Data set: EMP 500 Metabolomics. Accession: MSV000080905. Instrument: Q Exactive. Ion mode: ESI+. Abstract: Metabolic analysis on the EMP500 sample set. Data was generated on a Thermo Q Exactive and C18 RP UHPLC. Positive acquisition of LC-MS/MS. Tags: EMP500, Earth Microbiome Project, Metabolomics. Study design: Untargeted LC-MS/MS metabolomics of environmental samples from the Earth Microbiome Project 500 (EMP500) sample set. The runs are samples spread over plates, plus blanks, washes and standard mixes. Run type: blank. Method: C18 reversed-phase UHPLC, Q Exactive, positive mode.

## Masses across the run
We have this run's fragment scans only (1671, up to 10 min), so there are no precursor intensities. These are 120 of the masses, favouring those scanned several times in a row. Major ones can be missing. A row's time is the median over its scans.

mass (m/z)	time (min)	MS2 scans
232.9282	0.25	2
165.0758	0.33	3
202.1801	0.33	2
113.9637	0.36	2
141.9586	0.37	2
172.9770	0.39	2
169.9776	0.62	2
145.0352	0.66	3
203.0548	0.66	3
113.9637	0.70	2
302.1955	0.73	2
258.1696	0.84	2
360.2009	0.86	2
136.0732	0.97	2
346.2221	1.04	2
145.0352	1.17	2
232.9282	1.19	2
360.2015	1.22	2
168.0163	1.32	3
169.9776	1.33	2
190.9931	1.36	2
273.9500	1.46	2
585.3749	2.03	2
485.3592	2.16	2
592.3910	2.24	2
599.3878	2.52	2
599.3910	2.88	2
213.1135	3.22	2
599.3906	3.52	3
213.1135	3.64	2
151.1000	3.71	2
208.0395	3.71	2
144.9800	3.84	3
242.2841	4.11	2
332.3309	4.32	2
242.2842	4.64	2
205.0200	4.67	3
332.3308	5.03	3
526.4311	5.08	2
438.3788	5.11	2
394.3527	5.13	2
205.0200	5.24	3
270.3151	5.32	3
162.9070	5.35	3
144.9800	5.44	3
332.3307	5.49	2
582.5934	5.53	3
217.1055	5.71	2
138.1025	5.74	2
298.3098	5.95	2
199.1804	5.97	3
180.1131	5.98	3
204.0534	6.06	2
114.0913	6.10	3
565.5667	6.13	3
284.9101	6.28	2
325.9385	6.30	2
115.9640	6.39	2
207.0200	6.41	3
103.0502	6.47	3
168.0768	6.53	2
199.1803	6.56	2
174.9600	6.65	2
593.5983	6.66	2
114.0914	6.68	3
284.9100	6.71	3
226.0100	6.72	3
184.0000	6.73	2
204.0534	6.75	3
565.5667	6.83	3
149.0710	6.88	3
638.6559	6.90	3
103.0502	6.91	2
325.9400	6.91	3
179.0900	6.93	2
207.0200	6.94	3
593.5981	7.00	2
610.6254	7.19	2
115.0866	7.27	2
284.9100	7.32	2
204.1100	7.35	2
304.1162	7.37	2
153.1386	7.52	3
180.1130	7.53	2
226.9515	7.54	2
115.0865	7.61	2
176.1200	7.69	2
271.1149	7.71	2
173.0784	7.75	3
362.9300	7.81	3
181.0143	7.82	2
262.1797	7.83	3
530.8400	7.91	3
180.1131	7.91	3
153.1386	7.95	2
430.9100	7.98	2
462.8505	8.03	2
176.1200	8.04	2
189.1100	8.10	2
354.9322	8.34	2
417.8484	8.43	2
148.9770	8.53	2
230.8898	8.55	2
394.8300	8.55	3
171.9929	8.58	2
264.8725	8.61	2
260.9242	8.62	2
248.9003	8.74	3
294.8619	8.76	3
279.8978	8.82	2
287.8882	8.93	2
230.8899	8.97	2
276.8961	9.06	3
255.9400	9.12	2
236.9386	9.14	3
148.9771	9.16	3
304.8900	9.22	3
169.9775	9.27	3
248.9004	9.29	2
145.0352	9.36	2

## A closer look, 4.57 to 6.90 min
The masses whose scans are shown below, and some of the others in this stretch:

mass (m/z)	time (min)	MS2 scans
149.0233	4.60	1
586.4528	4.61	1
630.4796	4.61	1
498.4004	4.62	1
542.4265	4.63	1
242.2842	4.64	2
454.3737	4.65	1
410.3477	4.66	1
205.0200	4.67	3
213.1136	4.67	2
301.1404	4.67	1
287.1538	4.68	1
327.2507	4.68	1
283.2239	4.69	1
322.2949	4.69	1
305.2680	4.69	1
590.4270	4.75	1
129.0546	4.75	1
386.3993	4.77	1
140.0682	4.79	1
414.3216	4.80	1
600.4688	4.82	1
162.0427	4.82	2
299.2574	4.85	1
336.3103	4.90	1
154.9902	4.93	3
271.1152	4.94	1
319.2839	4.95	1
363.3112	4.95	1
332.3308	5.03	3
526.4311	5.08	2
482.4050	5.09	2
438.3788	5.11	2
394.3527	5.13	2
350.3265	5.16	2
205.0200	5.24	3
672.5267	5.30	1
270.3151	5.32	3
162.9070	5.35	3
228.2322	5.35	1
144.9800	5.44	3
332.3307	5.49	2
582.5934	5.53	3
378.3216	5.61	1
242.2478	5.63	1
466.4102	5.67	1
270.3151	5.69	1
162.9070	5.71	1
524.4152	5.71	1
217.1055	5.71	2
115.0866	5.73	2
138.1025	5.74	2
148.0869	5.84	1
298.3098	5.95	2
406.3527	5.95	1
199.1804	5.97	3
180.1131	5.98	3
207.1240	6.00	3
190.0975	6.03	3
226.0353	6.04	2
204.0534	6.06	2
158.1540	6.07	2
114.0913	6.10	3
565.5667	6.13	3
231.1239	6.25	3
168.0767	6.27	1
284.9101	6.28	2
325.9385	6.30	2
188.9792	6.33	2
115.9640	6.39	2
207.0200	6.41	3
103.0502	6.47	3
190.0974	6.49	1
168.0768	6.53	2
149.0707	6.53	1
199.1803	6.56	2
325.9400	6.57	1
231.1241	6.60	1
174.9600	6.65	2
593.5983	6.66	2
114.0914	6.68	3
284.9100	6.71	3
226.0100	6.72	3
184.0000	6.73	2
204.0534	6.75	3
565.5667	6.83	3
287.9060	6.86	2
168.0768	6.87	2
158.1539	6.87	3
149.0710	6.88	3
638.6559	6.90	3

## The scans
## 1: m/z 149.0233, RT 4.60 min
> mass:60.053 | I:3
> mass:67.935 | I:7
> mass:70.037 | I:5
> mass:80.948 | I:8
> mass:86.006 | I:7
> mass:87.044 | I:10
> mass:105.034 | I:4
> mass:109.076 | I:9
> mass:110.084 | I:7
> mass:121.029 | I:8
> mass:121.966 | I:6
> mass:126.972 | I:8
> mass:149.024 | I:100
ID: Ion formula C8H5O3+; adduct and structure open. This scan alone may not settle the call.

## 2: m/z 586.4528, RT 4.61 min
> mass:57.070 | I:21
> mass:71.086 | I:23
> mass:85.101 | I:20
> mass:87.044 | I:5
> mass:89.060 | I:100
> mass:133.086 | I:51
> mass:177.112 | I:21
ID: Tentatively CCCCCCCCCCCOCCOCCOCCOCCOCCOCCOCCOCCOCCO or a related isomer (C29H60O10, [M+NH4]+). (p = 0.53). Likely class: Organooxygen compounds.
Peak formulas, by exact mass: m/z 177.112 C8H17O4+ | m/z 133.086 C6H13O3+ | m/z 89.060 C4H9O2+ | m/z 87.044 C4H7O2+ | m/z 85.101 C6H13+ | m/z 71.086 C5H11+ | m/z 57.070 C4H9+

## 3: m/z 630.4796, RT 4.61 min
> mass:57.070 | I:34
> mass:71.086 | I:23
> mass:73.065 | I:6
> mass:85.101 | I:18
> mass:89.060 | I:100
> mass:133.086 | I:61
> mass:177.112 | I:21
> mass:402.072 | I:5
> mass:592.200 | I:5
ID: Tentatively CCCCCCCCCCCOCCOCCOCCOCCOCCOCCOCCOCCOCCOCCO or a related isomer (C31H64O11, [M+NH4]+). (p = 0.60). Likely class: Organooxygen compounds.
Peak formulas, by exact mass: m/z 177.112 C8H17O4+ | m/z 133.086 C6H13O3+ | m/z 89.060 C4H9O2+ | m/z 85.101 C6H13+ | m/z 73.065 C4H9O+ | m/z 71.086 C5H11+ | m/z 57.070 C4H9+

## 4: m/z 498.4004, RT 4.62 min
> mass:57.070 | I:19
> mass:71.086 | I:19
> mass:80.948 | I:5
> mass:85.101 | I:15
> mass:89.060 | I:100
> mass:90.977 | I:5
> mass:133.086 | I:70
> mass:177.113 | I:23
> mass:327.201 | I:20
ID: Tentatively CCCCCCCCCCCOCCOCCOCCOCCOCCOCCOCCO or a related isomer (C25H52O8, [M+NH4]+). (p = 0.70). Likely class: Organooxygen compounds.
Peak formulas, by exact mass: m/z 327.201 C14H31O8+ (C11H25N lost) | m/z 177.113 C8H17O4+ | m/z 133.086 C6H13O3+ | m/z 89.060 C4H9O2+ | m/z 85.101 C6H13+ | m/z 71.086 C5H11+ | m/z 57.070 C4H9+

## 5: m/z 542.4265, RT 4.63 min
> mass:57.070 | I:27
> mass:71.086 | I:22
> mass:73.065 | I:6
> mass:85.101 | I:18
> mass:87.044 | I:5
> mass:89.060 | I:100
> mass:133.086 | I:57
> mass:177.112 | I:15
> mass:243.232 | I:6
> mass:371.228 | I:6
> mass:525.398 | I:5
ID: Tentatively CCCCCCCCCCCOCCOCCOCCOCCOCCOCCOCCOCCO or a related isomer (C27H56O9, [M+NH4]+). (p = 0.61). Likely class: Organooxygen compounds.
Peak formulas, by exact mass: m/z 525.398 C27H57O9+ (NH3 lost) | m/z 371.228 C16H35O9+ (C11H25N lost) | m/z 243.232 C15H31O2+ | m/z 177.112 C8H17O4+ | m/z 133.086 C6H13O3+ | m/z 89.060 C4H9O2+ | m/z 87.044 C4H7O2+ | m/z 85.101 C6H13+ | m/z 73.065 C4H9O+ | m/z 71.086 C5H11+ | m/z 57.070 C4H9+

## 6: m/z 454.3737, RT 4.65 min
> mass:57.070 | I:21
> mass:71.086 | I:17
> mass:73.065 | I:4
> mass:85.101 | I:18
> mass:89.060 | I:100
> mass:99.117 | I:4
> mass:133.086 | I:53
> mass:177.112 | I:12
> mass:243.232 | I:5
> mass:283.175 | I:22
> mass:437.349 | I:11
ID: Tentatively CCCCCCCCCCCOCCOCCOCCOCCOCCOCCO or a related isomer (C23H48O7, [M+NH4]+). (p = 0.67). Likely class: Organooxygen compounds.
Peak formulas, by exact mass: m/z 437.349 C23H49O7+ (NH3 lost) | m/z 283.175 C12H27O7+ (C11H25N lost) | m/z 243.232 C15H31O2+ | m/z 177.112 C8H17O4+ | m/z 133.086 C6H13O3+ | m/z 99.117 C7H15+ | m/z 89.060 C4H9O2+ | m/z 85.101 C6H13+ | m/z 73.065 C4H9O+ | m/z 71.086 C5H11+ | m/z 57.070 C4H9+

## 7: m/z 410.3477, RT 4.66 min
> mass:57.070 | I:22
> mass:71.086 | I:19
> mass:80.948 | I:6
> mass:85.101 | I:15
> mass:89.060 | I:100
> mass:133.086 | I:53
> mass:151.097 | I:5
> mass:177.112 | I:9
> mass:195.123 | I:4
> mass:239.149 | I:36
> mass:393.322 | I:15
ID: Tentatively 2-[2-[2-[2-(2-undecoxyethoxy)ethoxy]ethoxy]ethoxy]ethanol, CCCCCCCCCCCOCCOCCOCCOCCOCCO or a related isomer (C21H44O6, [M+NH4]+). (p = 0.58). Likely class: Organooxygen compounds.
Peak formulas, by exact mass: m/z 393.322 C21H45O6+ (NH3 lost) | m/z 239.149 C10H23O6+ (C11H25N lost) | m/z 195.123 C8H19O5+ | m/z 151.097 C6H15O4+ | m/z 85.101 C6H13+ | m/z 71.086 C5H11+ | m/z 57.070 C4H9+

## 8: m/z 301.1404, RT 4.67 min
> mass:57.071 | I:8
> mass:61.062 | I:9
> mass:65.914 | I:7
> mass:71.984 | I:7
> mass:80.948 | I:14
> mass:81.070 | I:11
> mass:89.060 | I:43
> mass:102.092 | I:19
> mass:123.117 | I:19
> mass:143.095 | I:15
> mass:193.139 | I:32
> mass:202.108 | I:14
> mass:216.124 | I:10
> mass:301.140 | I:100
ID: Best ion formula, uncertain: C16H22NaO4+. This scan alone may not settle the call.

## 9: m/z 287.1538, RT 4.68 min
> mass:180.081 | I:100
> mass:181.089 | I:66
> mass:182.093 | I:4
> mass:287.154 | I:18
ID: Ion C20H19N2+, likely [M+H]+ of C20H18N2; structure open. (p = 0.72).
Peak formulas, by exact mass: m/z 287.154 C20H19N2+ (precursor) | m/z 181.089 C13H11N+• | m/z 180.081 C13H10N+ (C7H9N lost)

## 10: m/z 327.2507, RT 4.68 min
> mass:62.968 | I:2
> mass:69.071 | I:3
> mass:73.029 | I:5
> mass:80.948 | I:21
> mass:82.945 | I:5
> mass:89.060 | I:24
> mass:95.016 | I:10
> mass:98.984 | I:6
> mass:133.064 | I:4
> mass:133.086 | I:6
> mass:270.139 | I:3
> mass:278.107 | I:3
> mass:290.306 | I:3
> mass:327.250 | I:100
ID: Ion formula C17H36NaO4+; adduct and structure open. This ion alone may not settle the call.

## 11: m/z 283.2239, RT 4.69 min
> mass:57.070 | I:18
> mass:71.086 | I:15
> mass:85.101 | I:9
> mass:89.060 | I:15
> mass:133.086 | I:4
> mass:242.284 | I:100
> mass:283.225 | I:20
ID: Best ion formula, uncertain: C15H32NaO3+. This ion alone may not settle the call. Some main peaks are unassigned, so the spectrum may be mixed.

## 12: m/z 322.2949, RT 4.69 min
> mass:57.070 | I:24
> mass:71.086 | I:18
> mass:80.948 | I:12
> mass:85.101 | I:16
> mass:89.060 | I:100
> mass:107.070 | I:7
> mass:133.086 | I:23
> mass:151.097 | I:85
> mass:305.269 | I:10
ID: Likely 2-[2-(2-undecoxyethoxy)ethoxy]ethanol, CCCCCCCCCCCOCCOCCOCCO or a close isomer (C17H36O4, [M+NH4]+). (p = 0.72). Likely class: Organooxygen compounds.
Peak formulas, by exact mass: m/z 305.269 C17H37O4+ (NH3 lost) | m/z 151.097 C6H15O4+ (C11H25N lost) | m/z 107.070 C4H11O3+ | m/z 85.101 C6H13+ | m/z 71.086 C5H11+ | m/z 57.070 C4H9+

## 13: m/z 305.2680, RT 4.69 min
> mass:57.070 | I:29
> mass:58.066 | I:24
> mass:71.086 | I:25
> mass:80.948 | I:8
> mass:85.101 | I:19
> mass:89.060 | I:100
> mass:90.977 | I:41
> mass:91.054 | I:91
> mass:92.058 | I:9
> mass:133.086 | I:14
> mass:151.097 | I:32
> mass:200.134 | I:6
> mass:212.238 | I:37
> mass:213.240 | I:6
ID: Appears at about the same time as scan 12, and the two masses fit one molecule, C17H36O4, as [M+NH4]+ there and [M+H]+ here. Tentatively 2-[2-(2-undecoxyethoxy)ethoxy]ethanol, CCCCCCCCCCCOCCOCCOCCO or a related isomer (C17H36O4, [M+H]+). (p = 0.65). Likely class: Organooxygen compounds.
Peak formulas, by exact mass: m/z 151.097 C6H15O4+ (C11H22 lost) | m/z 91.054 C7H7+ | m/z 85.101 C6H13+ | m/z 71.086 C5H11+ | m/z 57.070 C4H9+

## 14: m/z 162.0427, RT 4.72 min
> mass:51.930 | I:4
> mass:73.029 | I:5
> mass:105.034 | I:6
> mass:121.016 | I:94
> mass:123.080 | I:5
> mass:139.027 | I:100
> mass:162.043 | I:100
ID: Reads as calcium adduct ion (CaC2H10N4O2+). (p = 0.67)

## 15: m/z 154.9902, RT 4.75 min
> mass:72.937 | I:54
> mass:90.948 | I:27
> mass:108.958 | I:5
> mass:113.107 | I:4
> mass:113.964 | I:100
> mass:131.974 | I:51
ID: Likely inorganic or metal-containing ion. (p = 0.80)

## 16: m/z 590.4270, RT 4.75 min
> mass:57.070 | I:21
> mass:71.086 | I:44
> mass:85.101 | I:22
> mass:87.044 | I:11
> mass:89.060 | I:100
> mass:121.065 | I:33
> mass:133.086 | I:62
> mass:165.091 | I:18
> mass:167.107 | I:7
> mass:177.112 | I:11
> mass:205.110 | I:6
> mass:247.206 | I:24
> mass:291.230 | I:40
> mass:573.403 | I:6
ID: Tentatively CCCCCCCCCc1ccc(OCCOCCOCCOCCOCCOCCOCCOCCO)cc1 or a related isomer (C31H56O9, [M+NH4]+). (p = 0.53). Likely class: Phenol ethers.
Ranked candidates for C31H56O9 [M+NH4]+: 0.42 CCCCCCCCCc1ccc(OCCOCCOCCOCCOCCOCCOCCOCCO)cc1 | 0.07 CCCCCCC(C)(C)c1ccc(OCCOCCOCCOCCOCCOCCOCCOCCO)cc1 | 0.03 CCC(C)CCC(CC)c1ccc(OCCOCCOCCOCCOCCOCCOCCOCCO)cc1 | 0.48 other
Peak formulas, by exact mass: m/z 573.403 C31H57O9+ (NH3 lost) | m/z 247.206 C17H27O+ | m/z 167.107 C10H15O2+ | m/z 165.091 C10H13O2+ | m/z 121.065 C8H9O+ | m/z 87.044 C4H7O2+ | m/z 85.101 C6H13+ | m/z 71.086 C5H11+ | m/z 57.070 C4H9+

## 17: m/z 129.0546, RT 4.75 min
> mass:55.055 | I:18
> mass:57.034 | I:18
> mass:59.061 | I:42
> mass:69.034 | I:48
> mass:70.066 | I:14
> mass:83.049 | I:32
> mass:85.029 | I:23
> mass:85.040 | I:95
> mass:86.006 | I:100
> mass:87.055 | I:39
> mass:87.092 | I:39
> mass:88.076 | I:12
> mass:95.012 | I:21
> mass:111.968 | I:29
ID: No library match. Formula: undetermined. Precursor loses CH2O2 to 83.049, C2H4O2 to 69.034, C2H2O3 to 55.055. Low-mass fragments fit 87.055 C3H7N2O+, 85.040 C3H5N2O+, 85.029 C4H5O2+, 83.049 C5H7O+, 69.034 C4H5O+, 59.061 C2H7N2+, 57.034 C3H5O+, 55.055 C4H7+.

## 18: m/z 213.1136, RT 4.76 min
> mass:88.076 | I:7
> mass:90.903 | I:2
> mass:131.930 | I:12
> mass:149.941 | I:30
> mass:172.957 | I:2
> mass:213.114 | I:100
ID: Likely inorganic or metal-containing ion. (p = 0.80)

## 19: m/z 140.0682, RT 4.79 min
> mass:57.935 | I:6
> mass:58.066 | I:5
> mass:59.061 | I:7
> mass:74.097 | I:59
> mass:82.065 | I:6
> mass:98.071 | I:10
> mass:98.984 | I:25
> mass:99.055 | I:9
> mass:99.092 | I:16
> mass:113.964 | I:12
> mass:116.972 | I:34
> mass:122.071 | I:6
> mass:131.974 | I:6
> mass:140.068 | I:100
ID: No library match. Formula: undetermined. Low-mass fragments fit 99.055 C4H7N2O+, 58.066 C3H8N+.

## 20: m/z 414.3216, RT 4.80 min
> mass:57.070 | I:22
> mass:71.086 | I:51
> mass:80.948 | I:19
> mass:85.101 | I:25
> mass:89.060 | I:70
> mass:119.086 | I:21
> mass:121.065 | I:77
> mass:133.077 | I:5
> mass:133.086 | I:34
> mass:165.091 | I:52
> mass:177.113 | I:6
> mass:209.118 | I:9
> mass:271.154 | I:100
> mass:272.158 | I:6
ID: Tentatively nonoxynol 4, CCCCCCCCCc1ccc(OCCOCCOCCOCCO)cc1 or a related isomer (C23H40O5, [M+NH4]+). (p = 0.51).
Peak formulas, by exact mass: m/z 271.154 C14H23O5+ (C9H21N lost) | m/z 209.118 C12H17O3+ | m/z 165.091 C10H13O2+ | m/z 121.065 C8H9O+ | m/z 119.086 C9H11+ | m/z 85.101 C6H13+ | m/z 71.086 C5H11+ | m/z 57.070 C4H9+

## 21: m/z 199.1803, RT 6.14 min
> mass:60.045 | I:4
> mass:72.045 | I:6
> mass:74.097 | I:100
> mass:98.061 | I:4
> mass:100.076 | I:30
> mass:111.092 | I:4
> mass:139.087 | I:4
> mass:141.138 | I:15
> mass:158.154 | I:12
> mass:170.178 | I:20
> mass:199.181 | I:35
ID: Ion C11H23N2O+, likely [M+H]+ of C11H22N2O; structure open. (p = 0.85).
Ranked candidates for C11H22N2O [M+H]+: 0.36 3-cyclohexyl-1,1-diethylurea, CCN(CC)C(=O)NC1CCCCC1 | 0.64 other
Peak formulas, by exact mass: m/z 199.181 C11H23N2O+ (precursor) | m/z 158.154 C9H20NO+ (C2H3N lost) | m/z 141.138 C8H17N2+ (C3H6O lost) | m/z 111.092 C6H11N2+ (C5H12O lost) | m/z 100.076 C5H10NO+ (C6H13N lost) | m/z 98.061 C5H8NO+ (C6H15N lost) | m/z 74.097 C4H12N+ (C7H11NO lost) | m/z 72.045 C3H6NO+ (C8H17N lost) | m/z 60.045 C2H6NO+ (C9H17N lost)

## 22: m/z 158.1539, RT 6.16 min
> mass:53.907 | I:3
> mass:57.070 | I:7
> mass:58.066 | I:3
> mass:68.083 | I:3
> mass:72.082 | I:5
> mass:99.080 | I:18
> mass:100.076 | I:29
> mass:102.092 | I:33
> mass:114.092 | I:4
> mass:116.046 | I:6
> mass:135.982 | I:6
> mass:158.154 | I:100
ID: Ion formula C9H20NO+; adduct and structure open. (p = 0.94).
Peak formulas, by exact mass: m/z 158.154 C9H20NO+ (precursor) | m/z 114.092 C6H12NO+ (C3H8 lost) | m/z 102.092 C5H12NO+ (C4H8 lost) | m/z 100.076 C5H10NO+ (C4H10 lost) | m/z 99.080 C6H11O+ (C3H9N lost) | m/z 72.082 C4H10N+ (C5H10O lost) | m/z 58.066 C3H8N+ (C6H12O lost) | m/z 57.070 C4H9+ (C5H11NO lost)

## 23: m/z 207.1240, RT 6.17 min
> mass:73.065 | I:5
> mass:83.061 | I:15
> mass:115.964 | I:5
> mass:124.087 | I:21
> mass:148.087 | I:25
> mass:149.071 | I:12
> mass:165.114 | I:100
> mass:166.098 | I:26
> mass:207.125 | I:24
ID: Ion C10H15N4O+, likely [M+H]+ of C10H14N4O; structure open. (p = 0.80).
Peak formulas, by exact mass: m/z 207.125 C10H15N4O+ (precursor) | m/z 166.098 C8H12N3O+ (C2H3N lost) | m/z 165.114 C8H13N4+ (C2H2O lost) | m/z 149.071 C8H9N2O+ (C2H6N2 lost) | m/z 148.087 C8H10N3+ (C2H5NO lost) | m/z 124.087 C6H10N3+ (C4H5NO lost) | m/z 83.061 C4H7N2+ (C6H8N2O lost) | m/z 73.065 C4H9O+ (C6H6N4 lost)

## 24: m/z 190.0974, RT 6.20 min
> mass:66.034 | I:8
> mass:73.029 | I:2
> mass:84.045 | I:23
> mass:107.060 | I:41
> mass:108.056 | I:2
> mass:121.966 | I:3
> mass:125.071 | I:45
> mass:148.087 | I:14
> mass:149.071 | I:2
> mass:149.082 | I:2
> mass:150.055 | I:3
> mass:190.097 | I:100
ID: Ion C10H12N3O+, likely [M+H]+ of C10H11N3O; structure open. (p = 0.89).
Ranked candidates for C10H11N3O [M+H]+: 0.20 Cc1cc(C)n2c(=O)cc(C)nc2n1 (in silico) | 0.80 other
Peak formulas, by exact mass: m/z 190.097 C10H12N3O+ (precursor) | m/z 149.071 C8H9N2O+ (C2H3N lost) | m/z 148.087 C8H10N3+ (C2H2O lost) | m/z 125.071 C6H9N2O+ (C4H3N lost) | m/z 108.056 C5H6N3+ (C5H6O lost) | m/z 107.060 C6H7N2+ (C4H5NO lost) | m/z 84.045 C4H6NO+ (C6H6N2 lost) | m/z 66.034 C4H4N+ (C6H8N2O lost)

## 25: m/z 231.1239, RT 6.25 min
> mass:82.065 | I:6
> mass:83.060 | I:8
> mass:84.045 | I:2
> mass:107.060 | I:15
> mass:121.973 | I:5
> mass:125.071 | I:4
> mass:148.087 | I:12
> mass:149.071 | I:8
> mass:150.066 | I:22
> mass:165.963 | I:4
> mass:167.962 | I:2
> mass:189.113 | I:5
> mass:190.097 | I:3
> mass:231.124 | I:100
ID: Ion C12H15N4O+, likely [M+H]+ of C12H14N4O; structure open. (p = 0.95).
Ranked candidates for C12H14N4O [M+H]+: 0.06 Cc1cc(-n2c(C)nc(C)cc2=O)nc(C)n1 (in silico) | 0.04 Cc1cc(N2N=C(C3CC3)CC2=O)nc(C)n1 | 0.90 other
Peak formulas, by exact mass: m/z 231.124 C12H15N4O+ (precursor) | m/z 190.097 C10H12N3O+ (C2H3N lost) | m/z 189.113 C10H13N4+ (C2H2O lost) | m/z 150.066 C7H8N3O+ (C5H7N lost) | m/z 149.071 C8H9N2O+ (C4H6N2 lost) | m/z 148.087 C8H10N3+ (C4H5NO lost) | m/z 125.071 C6H9N2O+ (C6H6N2 lost) | m/z 107.060 C6H7N2+ (C6H8N2O lost) | m/z 84.045 C4H6NO+ (C8H9N3 lost) | m/z 83.060 C4H7N2+ (C8H8N2O lost) | m/z 82.065 C5H8N+ (C7H7N3O lost)

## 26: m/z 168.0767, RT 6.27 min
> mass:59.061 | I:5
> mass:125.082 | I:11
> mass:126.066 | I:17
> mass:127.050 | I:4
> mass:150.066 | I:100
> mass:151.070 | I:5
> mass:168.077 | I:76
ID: Ion C7H10N3O2+, likely [M+H]+ of C7H9N3O2; structure open. (p = 0.96).
Ranked candidates for C7H9N3O2 [M+H]+: 0.06 N-(6-methoxypyrimidin-4-yl)acetamide, COc1cc(NC(C)=O)ncn1 | 0.04 CC(=O)c1c(N)nc(C)[nH]c1=O (in silico) | 0.03 N-(2-methyl-6-oxo-1H-pyrimidin-4-yl)acetamide, CC(=O)Nc1cc(=O)[nH]c(C)n1 (in silico) | 0.87 other
Peak formulas, by exact mass: m/z 168.077 C7H10N3O2+ (precursor) | m/z 150.066 C7H8N3O+ (H2O lost) | m/z 127.050 C5H7N2O2+ (C2H3N lost) | m/z 126.066 C5H8N3O+ (C2H2O lost) | m/z 59.061 C2H7N2+ (C5H3NO2 lost)

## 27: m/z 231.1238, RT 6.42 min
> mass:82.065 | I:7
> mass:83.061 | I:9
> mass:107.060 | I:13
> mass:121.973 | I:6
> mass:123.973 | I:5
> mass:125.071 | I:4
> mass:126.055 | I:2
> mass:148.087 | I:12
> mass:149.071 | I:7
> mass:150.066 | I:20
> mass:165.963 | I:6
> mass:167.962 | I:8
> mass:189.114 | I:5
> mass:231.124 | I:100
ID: Ion C12H15N4O+, likely [M+H]+ of C12H14N4O; structure open. (p = 0.95).
Ranked candidates for C12H14N4O [M+H]+: 0.06 Cc1cc(-n2c(C)nc(C)cc2=O)nc(C)n1 (in silico) | 0.04 Cc1cc(N2N=C(C3CC3)CC2=O)nc(C)n1 | 0.90 other
Peak formulas, by exact mass: m/z 231.124 C12H15N4O+ (precursor) | m/z 189.114 C10H13N4+ (C2H2O lost) | m/z 150.066 C7H8N3O+ (C5H7N lost) | m/z 149.071 C8H9N2O+ (C4H6N2 lost) | m/z 148.087 C8H10N3+ (C4H5NO lost) | m/z 125.071 C6H9N2O+ (C6H6N2 lost) | m/z 107.060 C6H7N2+ (C6H8N2O lost) | m/z 83.061 C4H7N2+ (C8H8N2O lost) | m/z 82.065 C5H8N+ (C7H7N3O lost)

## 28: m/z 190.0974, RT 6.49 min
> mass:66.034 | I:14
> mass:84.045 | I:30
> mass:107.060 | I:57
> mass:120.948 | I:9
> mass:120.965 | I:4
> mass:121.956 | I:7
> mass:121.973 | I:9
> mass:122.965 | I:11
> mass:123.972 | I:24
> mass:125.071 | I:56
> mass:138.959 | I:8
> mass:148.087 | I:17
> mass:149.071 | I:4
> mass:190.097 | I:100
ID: Ion C10H12N3O+, likely [M+H]+ of C10H11N3O; structure open. (p = 0.92).
Ranked candidates for C10H11N3O [M+H]+: 0.20 Cc1cc(C)n2c(=O)cc(C)nc2n1 (in silico) | 0.80 other
Peak formulas, by exact mass: m/z 190.097 C10H12N3O+ (precursor) | m/z 149.071 C8H9N2O+ (C2H3N lost) | m/z 148.087 C8H10N3+ (C2H2O lost) | m/z 125.071 C6H9N2O+ (C4H3N lost) | m/z 107.060 C6H7N2+ (C4H5NO lost) | m/z 84.045 C4H6NO+ (C6H6N2 lost) | m/z 66.034 C4H4N+ (C6H8N2O lost)

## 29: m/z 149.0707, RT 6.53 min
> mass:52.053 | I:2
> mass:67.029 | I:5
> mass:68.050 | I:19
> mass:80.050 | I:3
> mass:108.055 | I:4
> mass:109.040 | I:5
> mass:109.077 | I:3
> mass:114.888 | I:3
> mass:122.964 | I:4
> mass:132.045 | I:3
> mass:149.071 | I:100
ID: Ion formula C8H9N2O+; adduct and structure open. (p = 0.99).
Peak formulas, by exact mass: m/z 149.071 C8H9N2O+ (precursor) | m/z 132.045 C8H6NO+ (NH3 lost) | m/z 109.040 C5H5N2O+ (C3H4 lost) | m/z 80.050 C5H6N+ (C3H3NO lost) | m/z 68.050 C4H6N+ (C4H3NO lost) | m/z 67.029 C3H3N2+ (C5H6O lost)

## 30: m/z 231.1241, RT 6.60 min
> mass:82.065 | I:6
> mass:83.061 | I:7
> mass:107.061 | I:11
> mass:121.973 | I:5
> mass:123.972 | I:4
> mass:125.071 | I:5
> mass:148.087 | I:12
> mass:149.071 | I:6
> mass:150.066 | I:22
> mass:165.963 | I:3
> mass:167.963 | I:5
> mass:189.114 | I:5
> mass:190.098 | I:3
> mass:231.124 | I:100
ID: Ion C12H15N4O+, likely [M+H]+ of C12H14N4O; structure open. (p = 0.95).
Ranked candidates for C12H14N4O [M+H]+: 0.06 Cc1cc(-n2c(C)nc(C)cc2=O)nc(C)n1 (in silico) | 0.04 Cc1cc(N2N=C(C3CC3)CC2=O)nc(C)n1 | 0.90 other
Peak formulas, by exact mass: m/z 231.124 C12H15N4O+ (precursor) | m/z 190.098 C10H12N3O+ (C2H3N lost) | m/z 189.114 C10H13N4+ (C2H2O lost) | m/z 150.066 C7H8N3O+ (C5H7N lost) | m/z 149.071 C8H9N2O+ (C4H6N2 lost) | m/z 148.087 C8H10N3+ (C4H5NO lost) | m/z 125.071 C6H9N2O+ (C6H6N2 lost) | m/z 107.061 C6H7N2+ (C6H8N2O lost) | m/z 83.061 C4H7N2+ (C8H8N2O lost) | m/z 82.065 C5H8N+ (C7H7N3O lost)

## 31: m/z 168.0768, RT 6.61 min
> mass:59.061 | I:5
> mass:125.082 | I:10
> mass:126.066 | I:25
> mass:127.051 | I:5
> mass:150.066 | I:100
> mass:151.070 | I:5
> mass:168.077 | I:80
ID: Ion C7H10N3O2+, likely [M+H]+ of C7H9N3O2; structure open. (p = 0.97).
Ranked candidates for C7H9N3O2 [M+H]+: 0.06 N-(6-methoxypyrimidin-4-yl)acetamide, COc1cc(NC(C)=O)ncn1 | 0.04 CC(=O)c1c(N)nc(C)[nH]c1=O (in silico) | 0.03 N-(2-methyl-6-oxo-1H-pyrimidin-4-yl)acetamide, CC(=O)Nc1cc(=O)[nH]c(C)n1 (in silico) | 0.87 other
Peak formulas, by exact mass: m/z 168.077 C7H10N3O2+ (precursor) | m/z 150.066 C7H8N3O+ (H2O lost) | m/z 127.051 C5H7N2O2+ (C2H3N lost) | m/z 126.066 C5H8N3O+ (C2H2O lost) | m/z 59.061 C2H7N2+ (C5H3NO2 lost)

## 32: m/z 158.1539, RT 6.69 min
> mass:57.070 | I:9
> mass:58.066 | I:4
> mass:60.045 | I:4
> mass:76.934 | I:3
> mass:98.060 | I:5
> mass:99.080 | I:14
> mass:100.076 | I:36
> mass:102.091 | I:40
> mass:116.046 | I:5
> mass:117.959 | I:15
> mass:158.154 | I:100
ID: Ion C9H20NO+, likely [M+H]+ of C9H19NO; structure open. (p = 0.93).
Ranked candidates for C9H19NO [M+H]+: 0.08 N,N-dibutylformamide, CCCCN(C=O)CCCC | 0.05 N-heptylacetamide, CCCCCCCNC(C)=O | 0.05 3-methyl-N-propylpentanamide, CCCNC(=O)CC(C)CC | 0.82 other
Peak formulas, by exact mass: m/z 158.154 C9H20NO+ (precursor) | m/z 102.091 C5H12NO+ (C4H8 lost) | m/z 100.076 C5H10NO+ (C4H10 lost) | m/z 99.080 C6H11O+ (C3H9N lost) | m/z 60.045 C2H6NO+ (C7H14 lost) | m/z 58.066 C3H8N+ (C6H12O lost) | m/z 57.070 C4H9+ (C5H11NO lost)

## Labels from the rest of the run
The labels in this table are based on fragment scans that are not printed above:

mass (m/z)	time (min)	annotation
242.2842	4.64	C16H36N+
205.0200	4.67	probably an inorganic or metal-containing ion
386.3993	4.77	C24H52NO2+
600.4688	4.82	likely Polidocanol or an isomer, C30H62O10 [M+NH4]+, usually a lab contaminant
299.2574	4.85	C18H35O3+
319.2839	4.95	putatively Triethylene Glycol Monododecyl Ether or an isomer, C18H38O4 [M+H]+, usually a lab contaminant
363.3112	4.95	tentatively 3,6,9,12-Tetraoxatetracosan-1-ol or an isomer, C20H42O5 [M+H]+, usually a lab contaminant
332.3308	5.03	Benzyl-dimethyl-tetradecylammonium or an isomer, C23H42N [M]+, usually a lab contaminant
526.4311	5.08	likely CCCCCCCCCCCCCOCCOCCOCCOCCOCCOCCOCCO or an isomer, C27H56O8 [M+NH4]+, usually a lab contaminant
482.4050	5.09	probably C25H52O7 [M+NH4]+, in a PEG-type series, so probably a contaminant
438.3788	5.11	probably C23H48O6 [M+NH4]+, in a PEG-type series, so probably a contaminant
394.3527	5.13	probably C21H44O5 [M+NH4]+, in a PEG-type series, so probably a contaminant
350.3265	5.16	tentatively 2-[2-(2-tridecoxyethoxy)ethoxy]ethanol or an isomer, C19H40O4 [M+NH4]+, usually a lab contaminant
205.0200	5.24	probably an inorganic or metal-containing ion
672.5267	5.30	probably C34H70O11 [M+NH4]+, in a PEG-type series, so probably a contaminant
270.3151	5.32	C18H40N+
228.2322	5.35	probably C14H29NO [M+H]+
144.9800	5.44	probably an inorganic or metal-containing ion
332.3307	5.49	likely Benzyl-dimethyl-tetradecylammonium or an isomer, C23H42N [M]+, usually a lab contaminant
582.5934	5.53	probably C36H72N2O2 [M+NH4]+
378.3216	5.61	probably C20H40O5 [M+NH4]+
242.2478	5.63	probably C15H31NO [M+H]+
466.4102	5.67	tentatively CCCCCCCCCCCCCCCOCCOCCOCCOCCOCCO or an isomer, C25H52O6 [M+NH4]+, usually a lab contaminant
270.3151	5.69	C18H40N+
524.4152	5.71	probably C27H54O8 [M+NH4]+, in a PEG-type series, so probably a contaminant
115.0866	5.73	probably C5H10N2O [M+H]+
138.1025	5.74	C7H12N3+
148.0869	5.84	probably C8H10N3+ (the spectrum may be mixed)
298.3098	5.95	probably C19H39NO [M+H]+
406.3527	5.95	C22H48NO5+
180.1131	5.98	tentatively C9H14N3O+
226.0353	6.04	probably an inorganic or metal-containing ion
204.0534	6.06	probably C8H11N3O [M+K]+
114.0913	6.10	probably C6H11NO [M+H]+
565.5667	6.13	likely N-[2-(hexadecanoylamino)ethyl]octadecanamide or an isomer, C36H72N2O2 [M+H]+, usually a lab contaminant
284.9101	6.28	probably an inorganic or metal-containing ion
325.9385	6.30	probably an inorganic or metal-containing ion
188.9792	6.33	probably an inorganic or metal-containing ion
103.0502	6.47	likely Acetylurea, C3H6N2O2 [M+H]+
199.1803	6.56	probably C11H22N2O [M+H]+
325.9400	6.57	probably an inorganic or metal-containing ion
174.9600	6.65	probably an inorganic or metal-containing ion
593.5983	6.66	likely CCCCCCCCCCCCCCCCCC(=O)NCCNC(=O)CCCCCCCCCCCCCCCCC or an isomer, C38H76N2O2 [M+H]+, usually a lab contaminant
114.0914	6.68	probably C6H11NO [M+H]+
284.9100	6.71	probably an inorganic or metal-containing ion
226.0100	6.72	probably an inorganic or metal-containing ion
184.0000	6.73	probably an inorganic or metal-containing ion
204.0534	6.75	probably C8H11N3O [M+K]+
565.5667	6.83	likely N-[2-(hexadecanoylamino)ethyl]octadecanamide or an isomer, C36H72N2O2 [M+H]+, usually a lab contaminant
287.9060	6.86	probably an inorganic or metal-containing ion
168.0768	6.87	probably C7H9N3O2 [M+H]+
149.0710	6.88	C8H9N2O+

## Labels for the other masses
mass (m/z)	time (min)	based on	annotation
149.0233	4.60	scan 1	probably C8H5O3+
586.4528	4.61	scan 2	tentatively CCCCCCCCCCCOCCOCCOCCOCCOCCOCCOCCOCCOCCO or an isomer, C29H60O10 [M+NH4]+, usually a lab contaminant
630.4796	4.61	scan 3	tentatively CCCCCCCCCCCOCCOCCOCCOCCOCCOCCOCCOCCOCCOCCO or an isomer, C31H64O11 [M+NH4]+, usually a lab contaminant
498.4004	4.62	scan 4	tentatively CCCCCCCCCCCOCCOCCOCCOCCOCCOCCOCCO or an isomer, C25H52O8 [M+NH4]+, usually a lab contaminant
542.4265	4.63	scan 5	tentatively CCCCCCCCCCCOCCOCCOCCOCCOCCOCCOCCOCCO or an isomer, C27H56O9 [M+NH4]+, usually a lab contaminant
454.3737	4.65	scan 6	tentatively CCCCCCCCCCCOCCOCCOCCOCCOCCOCCO or an isomer, C23H48O7 [M+NH4]+, usually a lab contaminant
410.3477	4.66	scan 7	tentatively 2-[2-[2-[2-(2-undecoxyethoxy)ethoxy]ethoxy]ethoxy]ethanol or an isomer, C21H44O6 [M+NH4]+, usually a lab contaminant
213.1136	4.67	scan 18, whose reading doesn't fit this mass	unknown
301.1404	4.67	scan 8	tentatively C16H22NaO4+
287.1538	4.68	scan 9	probably C20H18N2 [M+H]+
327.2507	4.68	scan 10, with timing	probably [M+Na]+ of the molecule that gives 322.2949 (likely 2-[2-(2-undecoxyethoxy)ethoxy]ethanol or an isomer), usually a lab contaminant
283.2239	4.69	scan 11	tentatively C15H32NaO3+ (the spectrum may be mixed)
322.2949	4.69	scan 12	likely 2-[2-(2-undecoxyethoxy)ethoxy]ethanol or an isomer, C17H36O4 [M+NH4]+, usually a lab contaminant
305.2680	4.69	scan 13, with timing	probably [M+H]+ of the molecule that gives 322.2949 (likely 2-[2-(2-undecoxyethoxy)ethoxy]ethanol or an isomer), usually a lab contaminant
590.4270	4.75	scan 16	tentatively CCCCCCCCCc1ccc(OCCOCCOCCOCCOCCOCCOCCOCCO)cc1 or an isomer, C31H56O9 [M+NH4]+, usually a lab contaminant
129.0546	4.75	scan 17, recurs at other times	unknown (perhaps background, or a peak's tail)
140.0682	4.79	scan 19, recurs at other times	unknown (perhaps background, or a peak's tail)
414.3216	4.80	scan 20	tentatively nonoxynol 4 or an isomer, C23H40O5 [M+NH4]+, usually a lab contaminant
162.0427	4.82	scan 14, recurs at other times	probably a calcium adduct ion (perhaps background, or a peak's tail)
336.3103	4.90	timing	probably [M+NH4]+ of the molecule that gives 319.2839 (putatively Triethylene Glycol Monododecyl Ether or an isomer), usually a lab contaminant
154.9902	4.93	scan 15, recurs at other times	probably an inorganic or metal-containing ion (perhaps background, or a peak's tail)
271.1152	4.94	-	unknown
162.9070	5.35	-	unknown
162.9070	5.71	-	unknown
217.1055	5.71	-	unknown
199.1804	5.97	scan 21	probably C11H22N2O [M+H]+
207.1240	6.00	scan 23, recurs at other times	probably C10H14N4O [M+H]+ (perhaps background, or a peak's tail)
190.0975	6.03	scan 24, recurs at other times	probably C10H11N3O [M+H]+ (perhaps background, or a peak's tail)
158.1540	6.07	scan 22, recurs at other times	C9H20NO+ (perhaps background, or a peak's tail)
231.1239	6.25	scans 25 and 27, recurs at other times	probably C12H14N4O [M+H]+ (perhaps background, or a peak's tail)
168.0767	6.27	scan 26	probably C7H9N3O2 [M+H]+
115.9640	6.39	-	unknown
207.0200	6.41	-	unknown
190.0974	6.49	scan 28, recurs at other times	probably C10H11N3O [M+H]+ (perhaps background, or a peak's tail)
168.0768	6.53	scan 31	probably C7H9N3O2 [M+H]+
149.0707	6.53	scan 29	C8H9N2O+
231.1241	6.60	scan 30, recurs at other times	probably C12H14N4O [M+H]+ (perhaps background, or a peak's tail)
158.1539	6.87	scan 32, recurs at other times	probably C9H19NO [M+H]+ (perhaps background, or a peak's tail)
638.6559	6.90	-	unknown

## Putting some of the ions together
- At 4.69 min, 3 masses probably come from one molecule, likely 2-[2-(2-undecoxyethoxy)ethoxy]ethanol or an isomer (C17H36O4), usually a lab contaminant: 322.2949 [M+NH4]+, 305.2680 [M+H]+ and 327.2507 [M+Na]+.
- At 4.95 min, 2 masses probably come from one molecule, putatively Triethylene Glycol Monododecyl Ether or an isomer (C18H38O4), usually a lab contaminant: 319.2839 [M+H]+ and 336.3103 [M+NH4]+.